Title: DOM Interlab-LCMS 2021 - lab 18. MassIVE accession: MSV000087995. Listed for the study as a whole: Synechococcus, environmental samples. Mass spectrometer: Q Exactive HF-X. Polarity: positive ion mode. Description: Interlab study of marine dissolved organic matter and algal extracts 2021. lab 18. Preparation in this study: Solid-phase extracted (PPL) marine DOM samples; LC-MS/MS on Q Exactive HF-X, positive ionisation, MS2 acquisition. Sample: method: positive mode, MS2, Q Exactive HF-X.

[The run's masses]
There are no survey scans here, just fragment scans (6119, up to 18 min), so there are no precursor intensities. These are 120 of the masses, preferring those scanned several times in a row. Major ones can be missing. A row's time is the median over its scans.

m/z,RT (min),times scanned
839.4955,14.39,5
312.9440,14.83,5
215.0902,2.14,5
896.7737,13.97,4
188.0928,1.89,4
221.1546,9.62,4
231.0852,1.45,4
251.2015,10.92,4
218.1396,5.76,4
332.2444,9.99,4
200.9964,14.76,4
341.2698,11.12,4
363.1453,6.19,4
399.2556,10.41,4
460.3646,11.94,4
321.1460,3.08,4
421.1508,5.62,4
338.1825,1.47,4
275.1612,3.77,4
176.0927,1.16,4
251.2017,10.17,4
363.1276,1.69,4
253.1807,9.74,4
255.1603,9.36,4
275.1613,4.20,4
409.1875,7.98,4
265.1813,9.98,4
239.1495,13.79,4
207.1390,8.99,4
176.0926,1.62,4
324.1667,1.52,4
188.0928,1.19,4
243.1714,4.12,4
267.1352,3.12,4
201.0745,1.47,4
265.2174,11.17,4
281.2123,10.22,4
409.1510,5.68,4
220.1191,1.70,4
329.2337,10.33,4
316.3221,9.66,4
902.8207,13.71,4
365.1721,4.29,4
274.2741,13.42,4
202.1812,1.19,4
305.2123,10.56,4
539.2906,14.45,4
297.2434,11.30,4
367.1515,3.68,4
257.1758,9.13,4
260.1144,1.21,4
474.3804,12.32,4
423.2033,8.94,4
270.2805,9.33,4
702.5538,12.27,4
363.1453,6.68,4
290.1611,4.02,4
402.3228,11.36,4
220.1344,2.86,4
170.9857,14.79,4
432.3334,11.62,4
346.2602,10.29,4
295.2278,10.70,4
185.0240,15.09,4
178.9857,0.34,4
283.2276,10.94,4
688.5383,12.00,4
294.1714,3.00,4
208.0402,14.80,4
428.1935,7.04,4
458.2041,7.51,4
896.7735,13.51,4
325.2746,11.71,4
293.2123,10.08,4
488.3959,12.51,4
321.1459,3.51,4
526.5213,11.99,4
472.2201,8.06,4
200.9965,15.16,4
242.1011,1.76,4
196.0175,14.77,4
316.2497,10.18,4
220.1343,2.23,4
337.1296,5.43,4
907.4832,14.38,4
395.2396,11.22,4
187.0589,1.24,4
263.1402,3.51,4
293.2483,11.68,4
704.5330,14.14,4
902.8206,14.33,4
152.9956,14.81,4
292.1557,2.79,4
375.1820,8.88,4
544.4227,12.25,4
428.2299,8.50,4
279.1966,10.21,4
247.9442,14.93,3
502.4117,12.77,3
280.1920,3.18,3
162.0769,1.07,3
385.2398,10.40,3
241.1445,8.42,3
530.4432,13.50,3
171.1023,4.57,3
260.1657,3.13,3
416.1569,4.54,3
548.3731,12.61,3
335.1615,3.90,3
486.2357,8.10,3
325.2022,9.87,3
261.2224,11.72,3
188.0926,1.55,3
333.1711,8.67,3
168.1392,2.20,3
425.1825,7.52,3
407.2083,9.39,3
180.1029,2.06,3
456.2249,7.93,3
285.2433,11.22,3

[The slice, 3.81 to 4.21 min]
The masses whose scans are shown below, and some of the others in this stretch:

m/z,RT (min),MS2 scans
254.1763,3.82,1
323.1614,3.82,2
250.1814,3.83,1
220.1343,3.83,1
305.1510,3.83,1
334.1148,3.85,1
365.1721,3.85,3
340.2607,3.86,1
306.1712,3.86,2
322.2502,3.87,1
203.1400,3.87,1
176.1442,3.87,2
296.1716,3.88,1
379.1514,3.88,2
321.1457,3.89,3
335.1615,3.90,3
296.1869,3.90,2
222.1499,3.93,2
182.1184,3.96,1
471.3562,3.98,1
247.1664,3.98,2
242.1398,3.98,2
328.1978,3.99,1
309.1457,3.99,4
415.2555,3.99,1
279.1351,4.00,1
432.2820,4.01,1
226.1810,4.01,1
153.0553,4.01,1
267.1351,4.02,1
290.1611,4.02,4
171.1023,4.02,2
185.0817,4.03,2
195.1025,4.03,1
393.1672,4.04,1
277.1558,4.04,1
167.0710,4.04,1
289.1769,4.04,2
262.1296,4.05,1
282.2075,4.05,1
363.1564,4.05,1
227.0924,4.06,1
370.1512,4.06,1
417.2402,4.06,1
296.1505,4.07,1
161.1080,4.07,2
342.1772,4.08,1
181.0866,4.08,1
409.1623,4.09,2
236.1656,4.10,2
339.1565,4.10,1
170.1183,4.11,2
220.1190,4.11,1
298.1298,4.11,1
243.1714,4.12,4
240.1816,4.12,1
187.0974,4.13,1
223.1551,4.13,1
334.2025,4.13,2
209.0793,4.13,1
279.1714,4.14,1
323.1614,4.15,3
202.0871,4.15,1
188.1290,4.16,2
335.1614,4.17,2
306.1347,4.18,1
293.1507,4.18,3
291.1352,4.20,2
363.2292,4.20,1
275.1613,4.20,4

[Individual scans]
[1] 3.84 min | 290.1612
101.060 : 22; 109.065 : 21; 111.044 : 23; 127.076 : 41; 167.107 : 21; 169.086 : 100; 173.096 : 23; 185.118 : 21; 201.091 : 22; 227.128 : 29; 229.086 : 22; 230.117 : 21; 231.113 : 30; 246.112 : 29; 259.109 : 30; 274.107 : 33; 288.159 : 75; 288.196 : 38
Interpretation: Tentative composition C13H24NO6+. The call may need more than this one scan.
Peak assignments: 227.128 C12H19O4+ (loss of CH5NO2) | 201.091 C13H13O2+ | 185.118 C10H17O3+ | 173.096 C12H13O+ | 169.086 C9H13O3+ | 167.107 C10H15O2+ | 127.076 C7H11O2+ | 111.044 C6H7O2+ | 109.065 C7H9O+ | 101.060 C5H9O2+

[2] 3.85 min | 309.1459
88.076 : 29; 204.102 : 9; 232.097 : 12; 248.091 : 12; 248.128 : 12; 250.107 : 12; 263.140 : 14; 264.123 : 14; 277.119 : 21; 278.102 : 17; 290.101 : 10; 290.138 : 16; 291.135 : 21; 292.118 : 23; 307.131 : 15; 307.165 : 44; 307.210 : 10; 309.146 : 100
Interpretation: Tentative composition C15H21N2O5+.
Peak assignments: 309.146 C15H21N2O5+ (precursor) | 292.118 C15H18NO5+ (loss of NH3) | 291.135 C15H19N2O4+ (loss of H2O) | 278.102 C14H16NO5+ (loss of CH5N) | 277.119 C14H17N2O4+ (loss of CH4O) | 264.123 C14H18NO4+ (loss of CH3NO) | 263.140 C14H19N2O3+ (loss of CH2O2) | 250.107 C13H16NO4+ (loss of C2H5NO) | 248.128 C14H18NO3+ (loss of CH3NO2) | 248.091 C13H14NO4+ (loss of C2H7NO) | 232.097 C13H14NO3+ (loss of C2H7NO2) | 204.102 C12H14NO2+ | 88.076 C4H10NO+

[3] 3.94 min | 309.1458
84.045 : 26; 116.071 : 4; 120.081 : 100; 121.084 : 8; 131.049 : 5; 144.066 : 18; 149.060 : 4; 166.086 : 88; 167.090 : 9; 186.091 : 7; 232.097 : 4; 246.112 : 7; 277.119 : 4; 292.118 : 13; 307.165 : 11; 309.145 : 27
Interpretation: The ion is C15H21N2O5+. Likely class: Carboxylic acids and derivatives.
Peak assignments: 309.145 C15H21N2O5+ (precursor) | 292.118 C15H18NO5+ (loss of NH3) | 246.112 C14H16NO3+ (loss of CH5NO2) | 186.091 C12H12NO+ | 166.086 C9H12NO2+ | 149.060 C9H9O2+ | 144.066 C6H10NO3+ | 131.049 C9H7O+ | 120.081 C8H10N+ | 116.071 C5H10NO2+ | 84.045 C4H6NO+

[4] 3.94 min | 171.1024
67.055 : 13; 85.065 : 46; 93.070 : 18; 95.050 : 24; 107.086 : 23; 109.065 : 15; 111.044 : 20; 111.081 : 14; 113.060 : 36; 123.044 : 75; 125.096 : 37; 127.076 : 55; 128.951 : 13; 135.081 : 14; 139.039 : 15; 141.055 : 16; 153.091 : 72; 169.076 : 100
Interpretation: C9H15O3+; most likely C9H14O3 as [M+H]+. No structure assigned.
Peak assignments: 153.091 C9H13O2+ (loss of H2O) | 141.055 C7H9O3+ (loss of C2H6) | 135.081 C9H11O+ (loss of 2 H2O) | 127.076 C7H11O2+ (loss of C2H4O) | 125.096 C8H13O+ (loss of CH2O2) | 123.044 C7H7O2+ | 113.060 C6H9O2+ (loss of C3H6O) | 111.081 C7H11O+ (loss of C2H4O2) | 111.044 C6H7O2+ (loss of C3H8O) | 109.065 C7H9O+ (loss of C2H6O2) | 107.086 C8H11+ (loss of CH2O2 + H2O) | 95.050 C6H7O+ (loss of C3H8O2) | 93.070 C7H9+ (loss of C2H6O3) | 85.065 C5H9O+ (loss of C4H6O2) | 67.055 C5H7+

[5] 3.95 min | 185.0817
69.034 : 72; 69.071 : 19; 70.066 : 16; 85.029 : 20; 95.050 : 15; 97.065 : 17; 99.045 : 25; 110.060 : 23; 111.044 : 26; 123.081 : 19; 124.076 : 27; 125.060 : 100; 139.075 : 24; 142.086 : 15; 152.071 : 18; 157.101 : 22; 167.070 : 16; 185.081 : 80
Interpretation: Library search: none. No confident formula. Losses from the precursor: H2O to 167.070, CH2O2 to 139.075, C2H4O2 to 125.060. Fragments with one fitting formula: 99.045 C5H7O2+, 97.065 C6H9O+, 95.050 C6H7O+, 85.029 C4H5O2+, 69.071 C5H9+, 69.034 C4H5O+.

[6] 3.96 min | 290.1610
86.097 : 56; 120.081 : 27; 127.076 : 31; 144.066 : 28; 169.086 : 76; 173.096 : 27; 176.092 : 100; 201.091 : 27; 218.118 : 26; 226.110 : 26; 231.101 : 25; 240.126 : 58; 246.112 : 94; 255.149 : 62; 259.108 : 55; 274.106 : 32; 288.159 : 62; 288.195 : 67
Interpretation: Tentative composition C13H24NO6+. This scan alone may not settle the call.

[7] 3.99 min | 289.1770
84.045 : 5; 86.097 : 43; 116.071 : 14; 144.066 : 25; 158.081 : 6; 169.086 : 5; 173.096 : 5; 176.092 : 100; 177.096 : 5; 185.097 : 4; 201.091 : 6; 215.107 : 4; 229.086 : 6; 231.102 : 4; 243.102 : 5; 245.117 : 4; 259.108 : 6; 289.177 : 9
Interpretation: C13H25N2O5+; most likely C13H24N2O5 as [M+H]+. No structure assigned. Likely class: Carboxylic acids and derivatives.
Peak assignments: 289.177 C13H25N2O5+ (precursor) | 176.092 C7H14NO4+ | 173.096 C12H13O+ | 169.086 C9H13O3+ | 158.081 C7H12NO3+ | 144.066 C6H10NO3+ | 116.071 C5H10NO2+ | 86.097 C5H12N+ | 84.045 C4H6NO+

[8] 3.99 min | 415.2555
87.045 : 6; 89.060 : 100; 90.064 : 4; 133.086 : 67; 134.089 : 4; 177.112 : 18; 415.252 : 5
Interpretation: C18H38O10, [M+H]+: Nonaethylene glycol or an isomer (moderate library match). OCCOCCOCCOCCOCCOCCOCCOCCOCCO.
Peak assignments: 415.252 C18H39O10+ (precursor) | 177.112 C8H17O4+ | 133.086 C6H13O3+ | 89.060 C4H9O2+ | 87.045 C4H7O2+

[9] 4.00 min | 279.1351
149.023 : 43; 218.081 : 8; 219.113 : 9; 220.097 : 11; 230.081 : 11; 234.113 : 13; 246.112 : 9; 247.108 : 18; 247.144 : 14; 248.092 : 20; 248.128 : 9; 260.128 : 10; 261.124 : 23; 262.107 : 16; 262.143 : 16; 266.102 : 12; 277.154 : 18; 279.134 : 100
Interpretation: The ion is C14H19N2O4+.
Peak assignments: 279.134 C14H19N2O4+ (precursor) | 262.107 C14H16NO4+ (loss of NH3) | 261.124 C14H17N2O3+ (loss of H2O) | 248.092 C13H14NO4+ (loss of CH5N) | 247.108 C13H15N2O3+ (loss of CH4O) | 234.113 C13H16NO3+ (loss of CH3NO) | 230.081 C13H12NO3+ | 220.097 C12H14NO3+ (loss of C2H5NO) | 219.113 C12H15N2O2+ (loss of C2H4O2) | 218.081 C12H12NO3+ (loss of C2H7NO) | 149.023 C8H5O3+

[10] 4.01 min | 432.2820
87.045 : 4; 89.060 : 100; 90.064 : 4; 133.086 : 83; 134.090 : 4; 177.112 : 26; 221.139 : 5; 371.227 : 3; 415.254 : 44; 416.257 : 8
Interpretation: Appears at about the same time as scan 8, and together they fit one molecule, C18H38O10, as [M+H]+ there and [M+NH4]+ here. [M+NH4]+ of C18H38O10, probably Nonaethylene glycol, OCCOCCOCCOCCOCCOCCOCCOCCOCCO.
Peak assignments: 415.254 C18H39O10+ (loss of NH3) | 221.139 C10H21O5+ (piece *CCOCCOCCOCCOCCO) | 177.112 C8H17O4+ (piece *CCOCCOCCOCCO) | 133.086 C6H13O3+ (piece *CCOCCOCCO) | 89.060 C4H9O2+ (piece *CCOCCO) | 87.045 C4H7O2+
Chance of each structure for C18H38O10 [M+NH4]+: 87% Nonaethylene glycol, OCCOCCOCCOCCOCCOCCOCCOCCOCCO | 13% something else

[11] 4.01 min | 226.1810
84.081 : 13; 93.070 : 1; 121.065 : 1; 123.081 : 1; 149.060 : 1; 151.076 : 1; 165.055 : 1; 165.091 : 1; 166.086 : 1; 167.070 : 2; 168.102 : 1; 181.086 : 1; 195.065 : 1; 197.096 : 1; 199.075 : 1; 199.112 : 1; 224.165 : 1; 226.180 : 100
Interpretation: C13H24NO2+; most likely C13H23NO2 as [M+H]+. No structure assigned.
Peak assignments: 226.180 C13H24NO2+ (precursor) | 168.102 C9H14NO2+ (loss of C4H10) | 123.081 C8H11O+ | 121.065 C8H9O+ | 93.070 C7H9+ | 84.081 C5H10N+

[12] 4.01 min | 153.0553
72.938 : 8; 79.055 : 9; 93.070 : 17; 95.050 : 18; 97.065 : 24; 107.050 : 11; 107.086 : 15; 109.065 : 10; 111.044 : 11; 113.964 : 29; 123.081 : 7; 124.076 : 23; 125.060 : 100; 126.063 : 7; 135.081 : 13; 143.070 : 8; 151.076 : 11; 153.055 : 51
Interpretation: C8H9O3+; most likely C8H8O3 as [M+H]+. No structure assigned.
Peak assignments: 153.055 C8H9O3+ (precursor) | 125.060 C7H9O2+ (loss of CO) | 111.044 C6H7O2+ (loss of C2H2O) | 109.065 C7H9O+ (loss of CO2) | 107.050 C7H7O+ (loss of CH2O2) | 97.065 C6H9O+ (loss of C2O2) | 95.050 C6H7O+ (loss of C2H2O2) | 79.055 C6H7+ (loss of C2H2O3)
Chance of each structure for C8H8O3 [M+H]+: 9% Tetrahydrophthalic anhydride, O=C1OC(=O)C2CC=CCC12 | 8% 4-hydroxyphenylacetic acid, O=C(O)Cc1ccc(O)cc1 | 83% something else

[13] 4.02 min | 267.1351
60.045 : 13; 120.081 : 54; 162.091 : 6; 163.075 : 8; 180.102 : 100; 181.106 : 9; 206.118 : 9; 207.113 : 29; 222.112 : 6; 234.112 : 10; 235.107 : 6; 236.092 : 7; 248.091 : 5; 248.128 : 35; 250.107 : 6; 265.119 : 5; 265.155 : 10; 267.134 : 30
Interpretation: C13H19N2O4+; most likely C13H18N2O4 as [M+H]+. No structure assigned. Likely class: Carboxylic acids and derivatives.
Peak assignments: 267.134 C13H19N2O4+ (precursor) | 250.107 C13H16NO4+ (loss of NH3) | 236.092 C12H14NO4+ (loss of CH5N) | 235.107 C12H15N2O3+ (loss of CH4O) | 222.112 C12H16NO3+ (loss of CH3NO) | 207.113 C11H15N2O2+ (loss of C2H4O2) | 206.118 C12H16NO2+ (loss of CH3NO2) | 180.102 C10H14NO2+ (loss of C3H5NO2) | 163.075 C10H11O2+ | 162.091 C10H12NO+ | 120.081 C8H10N+ | 60.045 C2H6NO+
Chance of each structure for C13H18N2O4 [M+H]+: 23% COC(=O)C(Cc1ccccc1)NC(=O)C(N)CO (in silico) | 77% something else

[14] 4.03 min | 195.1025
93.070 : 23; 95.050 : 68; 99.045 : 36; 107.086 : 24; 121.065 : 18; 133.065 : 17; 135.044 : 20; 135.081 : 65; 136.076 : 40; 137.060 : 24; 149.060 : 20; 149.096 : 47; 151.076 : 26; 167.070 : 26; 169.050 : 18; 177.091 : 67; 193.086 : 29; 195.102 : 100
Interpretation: The ion is C11H15O3+.
Peak assignments: 195.102 C11H15O3+ (precursor) | 177.091 C11H13O2+ (loss of H2O) | 167.070 C9H11O3+ (loss of C2H4) | 151.076 C9H11O2+ (loss of C2H4O) | 149.096 C10H13O+ (loss of CH2O2) | 149.060 C9H9O2+ (loss of C2H6O) | 137.060 C8H9O2+ (loss of C3H6O) | 135.081 C9H11O+ (loss of C2H4O2) | 135.044 C8H7O2+ (loss of C3H8O) | 133.065 C9H9O+ (loss of C2H6O2) | 121.065 C8H9O+ (loss of C3H6O2) | 107.086 C8H11+ (loss of C3H4O3) | 99.045 C5H7O2+ (loss of C6H8O) | 95.050 C6H7O+ | 93.070 C7H9+

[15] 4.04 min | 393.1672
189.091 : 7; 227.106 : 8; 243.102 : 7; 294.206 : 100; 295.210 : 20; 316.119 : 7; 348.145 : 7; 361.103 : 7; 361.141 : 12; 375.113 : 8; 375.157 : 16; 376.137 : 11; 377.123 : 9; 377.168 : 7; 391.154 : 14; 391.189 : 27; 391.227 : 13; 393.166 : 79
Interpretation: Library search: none. No confident formula. Losses from the precursor: H2O to 375.157, CH4O to 361.141.

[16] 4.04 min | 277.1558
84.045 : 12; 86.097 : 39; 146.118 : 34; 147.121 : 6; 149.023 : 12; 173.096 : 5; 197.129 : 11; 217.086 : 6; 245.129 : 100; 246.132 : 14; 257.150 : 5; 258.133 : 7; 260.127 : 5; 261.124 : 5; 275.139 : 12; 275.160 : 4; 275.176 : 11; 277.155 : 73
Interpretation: Tentative composition C15H21N2O3+. May be an in-source fragment.
Peak assignments: 277.155 C15H21N2O3+ (precursor) | 261.124 C14H17N2O3+ (loss of CH4) | 260.127 C15H18NO3+ (loss of NH3) | 245.129 C14H17N2O2+ (loss of CH4O) | 217.086 C13H13O3+ (loss of C2H8N2) | 197.129 C10H17N2O2+ (loss of C5H4O) | 173.096 C12H13O+ | 149.023 C8H5O3+ | 146.118 C7H16NO2+ | 86.097 C5H12N+ | 84.045 C4H6NO+

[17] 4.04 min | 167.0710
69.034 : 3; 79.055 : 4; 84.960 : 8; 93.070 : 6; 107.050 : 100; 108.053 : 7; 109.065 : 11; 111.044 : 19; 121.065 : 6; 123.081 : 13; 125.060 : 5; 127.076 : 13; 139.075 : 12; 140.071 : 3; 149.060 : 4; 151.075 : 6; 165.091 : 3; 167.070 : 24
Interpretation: The ion is C9H11O3+.
Peak assignments: 167.070 C9H11O3+ (precursor) | 139.075 C8H11O2+ (loss of CO) | 125.060 C7H9O2+ (loss of C2H2O) | 123.081 C8H11O+ (loss of CO2) | 121.065 C8H9O+ (loss of CH2O2) | 111.044 C6H7O2+ (loss of C3H4O) | 109.065 C7H9O+ (loss of C2H2O2) | 107.050 C7H7O+ (loss of C2H4O2) | 93.070 C7H9+ (loss of C2H2O3)

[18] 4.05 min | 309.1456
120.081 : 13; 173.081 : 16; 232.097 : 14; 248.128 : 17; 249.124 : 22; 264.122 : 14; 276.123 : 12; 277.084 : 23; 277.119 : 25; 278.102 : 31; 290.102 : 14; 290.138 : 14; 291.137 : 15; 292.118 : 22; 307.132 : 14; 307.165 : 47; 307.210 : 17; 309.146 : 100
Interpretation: C15H21N2O5+; most likely C15H20N2O5 as [M+H]+. No structure assigned.
Peak assignments: 309.146 C15H21N2O5+ (precursor) | 292.118 C15H18NO5+ (loss of NH3) | 278.102 C14H16NO5+ (loss of CH5N) | 277.119 C14H17N2O4+ (loss of CH4O) | 264.122 C14H18NO4+ (loss of CH3NO) | 249.124 C13H17N2O3+ (loss of C2H4O2) | 248.128 C14H18NO3+ (loss of CH3NO2) | 232.097 C13H14NO3+ (loss of C2H7NO2) | 173.081 C8H13O4+ | 120.081 C8H10N+

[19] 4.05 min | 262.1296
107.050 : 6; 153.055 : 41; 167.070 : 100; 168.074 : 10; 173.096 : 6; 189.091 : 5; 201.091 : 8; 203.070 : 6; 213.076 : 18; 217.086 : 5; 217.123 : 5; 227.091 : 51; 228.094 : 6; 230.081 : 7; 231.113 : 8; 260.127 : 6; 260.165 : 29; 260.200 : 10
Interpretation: C11H20NO6+; most likely C11H16O6 as [M+NH4]+. No structure assigned.
Peak assignments: 227.091 C11H15O5+ (loss of H2O + NH3) | 213.076 C10H13O5+ | 167.070 C9H11O3+ | 153.055 C8H9O3+ | 107.050 C7H7O+

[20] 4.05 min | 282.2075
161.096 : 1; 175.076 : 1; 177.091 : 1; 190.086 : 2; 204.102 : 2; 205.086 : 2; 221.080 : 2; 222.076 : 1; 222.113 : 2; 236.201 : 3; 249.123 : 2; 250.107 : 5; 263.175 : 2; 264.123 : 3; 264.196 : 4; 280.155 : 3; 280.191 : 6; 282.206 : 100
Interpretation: C16H28NO3+; most likely C16H27NO3 as [M+H]+. No structure assigned.

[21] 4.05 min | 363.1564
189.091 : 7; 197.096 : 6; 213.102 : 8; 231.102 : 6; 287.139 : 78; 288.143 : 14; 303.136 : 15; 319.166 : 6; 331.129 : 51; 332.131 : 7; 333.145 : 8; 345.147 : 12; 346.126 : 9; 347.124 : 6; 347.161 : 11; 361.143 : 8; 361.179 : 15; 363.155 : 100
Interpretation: Tentative composition C18H23N2O6+.
Peak assignments: 363.155 C18H23N2O6+ (precursor) | 347.124 C17H19N2O6+ (loss of CH4) | 345.147 C18H21N2O5+ (loss of H2O) | 333.145 C17H21N2O5+ (loss of CH2O) | 331.129 C17H19N2O5+ (loss of CH4O) | 319.166 C17H23N2O4+ (loss of CO2) | 303.136 C16H19N2O4+ (loss of C2H4O2) | 287.139 C16H19N2O3+ (loss of C2H4O3) | 231.102 C14H15O3+ | 213.102 C13H13N2O+ | 197.096 C14H13O+ | 189.091 C12H13O2+

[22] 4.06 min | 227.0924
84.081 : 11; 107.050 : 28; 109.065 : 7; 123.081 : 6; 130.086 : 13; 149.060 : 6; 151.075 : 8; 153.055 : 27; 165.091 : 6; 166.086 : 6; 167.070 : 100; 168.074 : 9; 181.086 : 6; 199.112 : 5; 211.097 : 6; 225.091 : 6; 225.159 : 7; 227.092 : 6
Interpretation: Elutes with scan 19, and the two masses fit one molecule, C11H16O6, as [M+NH4]+ there and [M+H-H2O]+ here. Going by this scan only: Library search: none. No confident formula. Losses from the precursor: C2H4O2 to 167.070. Fragments with one fitting formula: 109.065 C7H9O+, 107.050 C7H7O+, 84.081 C5H10N+.

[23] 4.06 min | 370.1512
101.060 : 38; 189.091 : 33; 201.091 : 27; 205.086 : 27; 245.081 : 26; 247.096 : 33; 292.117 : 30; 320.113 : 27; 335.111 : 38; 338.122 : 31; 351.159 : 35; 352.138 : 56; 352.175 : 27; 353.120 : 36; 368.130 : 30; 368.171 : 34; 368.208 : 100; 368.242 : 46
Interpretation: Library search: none. No confident formula. Fragments with one fitting formula: 101.060 C5H9O2+.

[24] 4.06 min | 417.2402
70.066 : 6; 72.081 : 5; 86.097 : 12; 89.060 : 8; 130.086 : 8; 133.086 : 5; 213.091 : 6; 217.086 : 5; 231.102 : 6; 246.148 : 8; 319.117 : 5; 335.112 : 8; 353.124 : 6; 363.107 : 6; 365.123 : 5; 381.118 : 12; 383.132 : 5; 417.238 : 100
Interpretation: Tentative composition C23H33N2O5+.
Peak assignments: 417.238 C23H33N2O5+ (precursor) | 246.148 C15H20NO2+ | 231.102 C14H15O3+ | 217.086 C13H13O3+ | 213.091 C14H13O2+ | 130.086 C6H12NO2+ | 86.097 C5H12N+ | 72.081 C4H10N+ | 70.066 C4H8N+
Chance of each structure for C23H32N2O5 [M+H]+: 24% ramipril, CCOC(=O)C(CCc1ccccc1)NC(C)C(=O)N1C(C(=O)O)CC2CCCC21 | 76% something else

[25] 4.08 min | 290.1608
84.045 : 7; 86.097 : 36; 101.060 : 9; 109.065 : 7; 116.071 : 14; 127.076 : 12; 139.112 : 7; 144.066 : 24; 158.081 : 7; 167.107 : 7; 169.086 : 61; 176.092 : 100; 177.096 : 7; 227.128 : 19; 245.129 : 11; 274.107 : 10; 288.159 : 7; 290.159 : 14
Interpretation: Tentative composition C13H24NO6+.
Peak assignments: 290.159 C13H24NO6+ (precursor) | 227.128 C12H19O4+ (loss of CH5NO2) | 176.092 C7H14NO4+ | 169.086 C9H13O3+ | 167.107 C10H15O2+ | 158.081 C7H12NO3+ | 144.066 C6H10NO3+ | 139.112 C9H15O+ | 127.076 C7H11O2+ | 116.071 C5H10NO2+ | 109.065 C7H9O+ | 101.060 C5H9O2+ | 86.097 C5H12N+ | 84.045 C4H6NO+

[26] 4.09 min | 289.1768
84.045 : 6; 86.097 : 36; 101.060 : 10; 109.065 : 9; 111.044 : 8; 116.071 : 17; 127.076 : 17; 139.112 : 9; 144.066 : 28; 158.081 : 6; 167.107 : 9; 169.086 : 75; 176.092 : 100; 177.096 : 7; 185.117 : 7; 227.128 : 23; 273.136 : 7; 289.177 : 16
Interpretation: C13H25N2O5+; most likely C13H24N2O5 as [M+H]+. No structure assigned. Likely class: Carboxylic acids and derivatives.
Peak assignments: 289.177 C13H25N2O5+ (precursor) | 227.128 C12H19O4+ (loss of CH6N2O) | 185.117 C10H17O3+ | 176.092 C7H14NO4+ | 169.086 C9H13O3+ | 167.107 C10H15O2+ | 158.081 C7H12NO3+ | 144.066 C6H10NO3+ | 139.112 C9H15O+ | 127.076 C7H11O2+ | 116.071 C5H10NO2+ | 111.044 C6H7O2+ | 109.065 C7H9O+ | 101.060 C5H9O2+ | 86.097 C5H12N+ | 84.045 C4H6NO+

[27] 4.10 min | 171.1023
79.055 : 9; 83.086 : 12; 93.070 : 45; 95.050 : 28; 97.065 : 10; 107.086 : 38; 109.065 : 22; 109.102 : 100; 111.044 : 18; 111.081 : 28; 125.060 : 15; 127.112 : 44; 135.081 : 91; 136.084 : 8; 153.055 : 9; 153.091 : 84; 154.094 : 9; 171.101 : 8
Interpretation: The ion is C9H15O3+.
Peak assignments: 171.101 C9H15O3+ (precursor) | 153.091 C9H13O2+ (loss of H2O) | 135.081 C9H11O+ (loss of 2 H2O) | 127.112 C8H15O+ (loss of CO2) | 125.060 C7H9O2+ (loss of C2H6O) | 111.081 C7H11O+ (loss of C2H4O2) | 111.044 C6H7O2+ (loss of C3H8O) | 109.102 C8H13+ (loss of CH2O3) | 109.065 C7H9O+ (loss of C2H6O2) | 107.086 C8H11+ (loss of CH2O2 + H2O) | 97.065 C6H9O+ (loss of C3H6O2) | 95.050 C6H7O+ (loss of C3H8O2) | 93.070 C7H9+ (loss of C2H6O3) | 83.086 C6H11+ (loss of C3H4O3) | 79.055 C6H7+ (loss of C3H8O3)

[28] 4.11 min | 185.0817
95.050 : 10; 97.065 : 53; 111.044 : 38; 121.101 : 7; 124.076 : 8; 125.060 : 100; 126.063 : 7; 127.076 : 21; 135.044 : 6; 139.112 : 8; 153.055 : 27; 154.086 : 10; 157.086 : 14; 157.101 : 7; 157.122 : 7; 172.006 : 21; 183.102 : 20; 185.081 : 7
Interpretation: The ion is C9H13O4+.
Peak assignments: 185.081 C9H13O4+ (precursor) | 157.086 C8H13O3+ (loss of CO) | 153.055 C8H9O3+ (loss of CH4O) | 135.044 C8H7O2+ | 127.076 C7H11O2+ (loss of C2H2O2) | 125.060 C7H9O2+ (loss of C2H4O2) | 111.044 C6H7O2+ (loss of C3H6O2) | 97.065 C6H9O+ (loss of C3H4O3) | 95.050 C6H7O+ (loss of C3H6O3)

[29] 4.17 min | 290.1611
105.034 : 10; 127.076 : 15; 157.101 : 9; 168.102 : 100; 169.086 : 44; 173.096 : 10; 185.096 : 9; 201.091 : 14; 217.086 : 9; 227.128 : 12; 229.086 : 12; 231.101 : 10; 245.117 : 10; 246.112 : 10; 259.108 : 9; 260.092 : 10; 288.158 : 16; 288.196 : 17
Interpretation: Tentative composition C13H24NO6+. This scan alone may not settle the call.
Peak assignments: 227.128 C12H19O4+ (loss of CH5NO2) | 201.091 C13H13O2+ | 173.096 C12H13O+ | 169.086 C9H13O3+ | 168.102 C9H14NO2+ | 157.101 C12H13+ | 127.076 C7H11O2+ | 105.034 C7H5O+

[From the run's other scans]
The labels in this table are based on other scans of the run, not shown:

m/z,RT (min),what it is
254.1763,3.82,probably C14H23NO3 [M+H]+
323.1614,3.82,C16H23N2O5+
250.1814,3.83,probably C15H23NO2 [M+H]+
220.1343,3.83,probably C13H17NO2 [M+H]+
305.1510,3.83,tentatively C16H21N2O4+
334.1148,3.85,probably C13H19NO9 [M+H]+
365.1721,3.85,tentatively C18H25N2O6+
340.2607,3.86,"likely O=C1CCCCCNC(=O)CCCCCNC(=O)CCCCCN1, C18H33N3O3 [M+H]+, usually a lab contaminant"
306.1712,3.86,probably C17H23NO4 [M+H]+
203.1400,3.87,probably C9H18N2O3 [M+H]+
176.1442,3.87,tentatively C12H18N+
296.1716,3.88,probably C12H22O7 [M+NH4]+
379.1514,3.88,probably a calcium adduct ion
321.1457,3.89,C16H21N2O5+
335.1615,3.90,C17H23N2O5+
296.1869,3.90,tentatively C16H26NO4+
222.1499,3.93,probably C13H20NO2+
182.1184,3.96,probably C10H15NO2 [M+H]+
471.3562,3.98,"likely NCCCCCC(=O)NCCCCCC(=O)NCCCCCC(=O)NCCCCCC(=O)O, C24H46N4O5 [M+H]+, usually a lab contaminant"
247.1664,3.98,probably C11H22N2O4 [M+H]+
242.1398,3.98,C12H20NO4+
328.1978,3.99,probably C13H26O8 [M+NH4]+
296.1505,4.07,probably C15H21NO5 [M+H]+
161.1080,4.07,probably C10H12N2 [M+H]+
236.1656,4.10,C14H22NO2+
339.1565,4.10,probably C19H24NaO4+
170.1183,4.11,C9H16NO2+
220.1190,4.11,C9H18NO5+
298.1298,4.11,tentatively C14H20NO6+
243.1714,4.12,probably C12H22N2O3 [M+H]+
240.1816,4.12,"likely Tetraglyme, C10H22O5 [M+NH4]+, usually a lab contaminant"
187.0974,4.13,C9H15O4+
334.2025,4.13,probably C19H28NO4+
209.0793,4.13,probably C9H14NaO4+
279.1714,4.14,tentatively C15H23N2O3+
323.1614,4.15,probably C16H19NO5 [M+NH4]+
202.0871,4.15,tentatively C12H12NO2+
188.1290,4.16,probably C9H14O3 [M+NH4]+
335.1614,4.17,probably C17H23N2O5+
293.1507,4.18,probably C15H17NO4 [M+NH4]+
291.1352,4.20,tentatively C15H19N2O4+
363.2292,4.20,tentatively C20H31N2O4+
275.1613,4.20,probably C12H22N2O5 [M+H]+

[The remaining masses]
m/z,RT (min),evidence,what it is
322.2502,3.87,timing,"probably [M+H-H2O]+ of the molecule that gives 340.2607 (likely O=C1CCCCCNC(=O)CCCCCNC(=O)CCCCCN1), usually a lab contaminant"
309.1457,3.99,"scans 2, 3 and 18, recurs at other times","probably C15H20N2O5 [M+H]+ (perhaps background, or a peak's tail)"
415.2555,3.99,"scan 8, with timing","probably [M+H]+ of the molecule that gives 432.2820 (likely Nonaethylene glycol), usually a lab contaminant"
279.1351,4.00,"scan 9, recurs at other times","C14H19N2O4+ (perhaps background, or a peak's tail)"
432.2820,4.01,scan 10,"likely Nonaethylene glycol, C18H38O10 [M+NH4]+, usually a lab contaminant"
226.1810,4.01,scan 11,probably C13H23NO2 [M+H]+
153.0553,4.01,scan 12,probably C8H8O3 [M+H]+
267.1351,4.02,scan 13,probably C13H18N2O4 [M+H]+
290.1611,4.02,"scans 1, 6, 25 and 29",tentatively C13H24NO6+
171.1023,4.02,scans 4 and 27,probably C9H14O3 [M+H]+
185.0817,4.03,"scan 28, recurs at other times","C9H13O4+ (perhaps background, or a peak's tail)"
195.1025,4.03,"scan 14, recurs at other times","C11H15O3+ (perhaps background, or a peak's tail)"
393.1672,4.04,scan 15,unlabelled
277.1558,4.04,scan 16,tentatively C15H21N2O3+
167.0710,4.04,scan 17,C9H11O3+
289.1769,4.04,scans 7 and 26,probably C13H24N2O5 [M+H]+
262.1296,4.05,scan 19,probably C11H16O6 [M+NH4]+
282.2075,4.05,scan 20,probably C16H27NO3 [M+H]+
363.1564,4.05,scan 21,tentatively C18H23N2O6+
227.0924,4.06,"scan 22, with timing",probably [M+H-H2O]+ of the molecule that gives 262.1296 (C11H16O6)
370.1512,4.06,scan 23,unlabelled
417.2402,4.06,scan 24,tentatively C23H33N2O5+
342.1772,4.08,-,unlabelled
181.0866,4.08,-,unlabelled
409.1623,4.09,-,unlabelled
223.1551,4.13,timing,"probably [M+H]+ of the molecule that gives 240.1816 (likely Tetraglyme), usually a lab contaminant"
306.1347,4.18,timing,probably [M+H]+ of the molecule that gives 323.1614 (C16H19NO5)

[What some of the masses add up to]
- At 3.86 min, 2 masses probably come from one molecule, likely O=C1CCCCCNC(=O)CCCCCNC(=O)CCCCCN1 (C18H33N3O3), usually a lab contaminant: 340.2607 [M+H]+ and 322.2502 [M+H-H2O]+.
- At 4.01 min, 2 masses probably come from one molecule, likely Nonaethylene glycol (C18H38O10), usually a lab contaminant: 432.2820 [M+NH4]+ and 415.2555 [M+H]+.
- At 4.05 min, 2 masses probably come from one molecule, C11H16O6: 262.1296 [M+NH4]+ and 227.0924 [M+H-H2O]+.
- At 4.12 min, 2 masses probably come from one molecule, likely Tetraglyme (C10H22O5), usually a lab contaminant: 240.1816 [M+NH4]+ and 223.1551 [M+H]+.
- At 4.15 min, 2 masses probably come from one molecule, C16H19NO5: 323.1614 [M+NH4]+ and 306.1347 [M+H]+.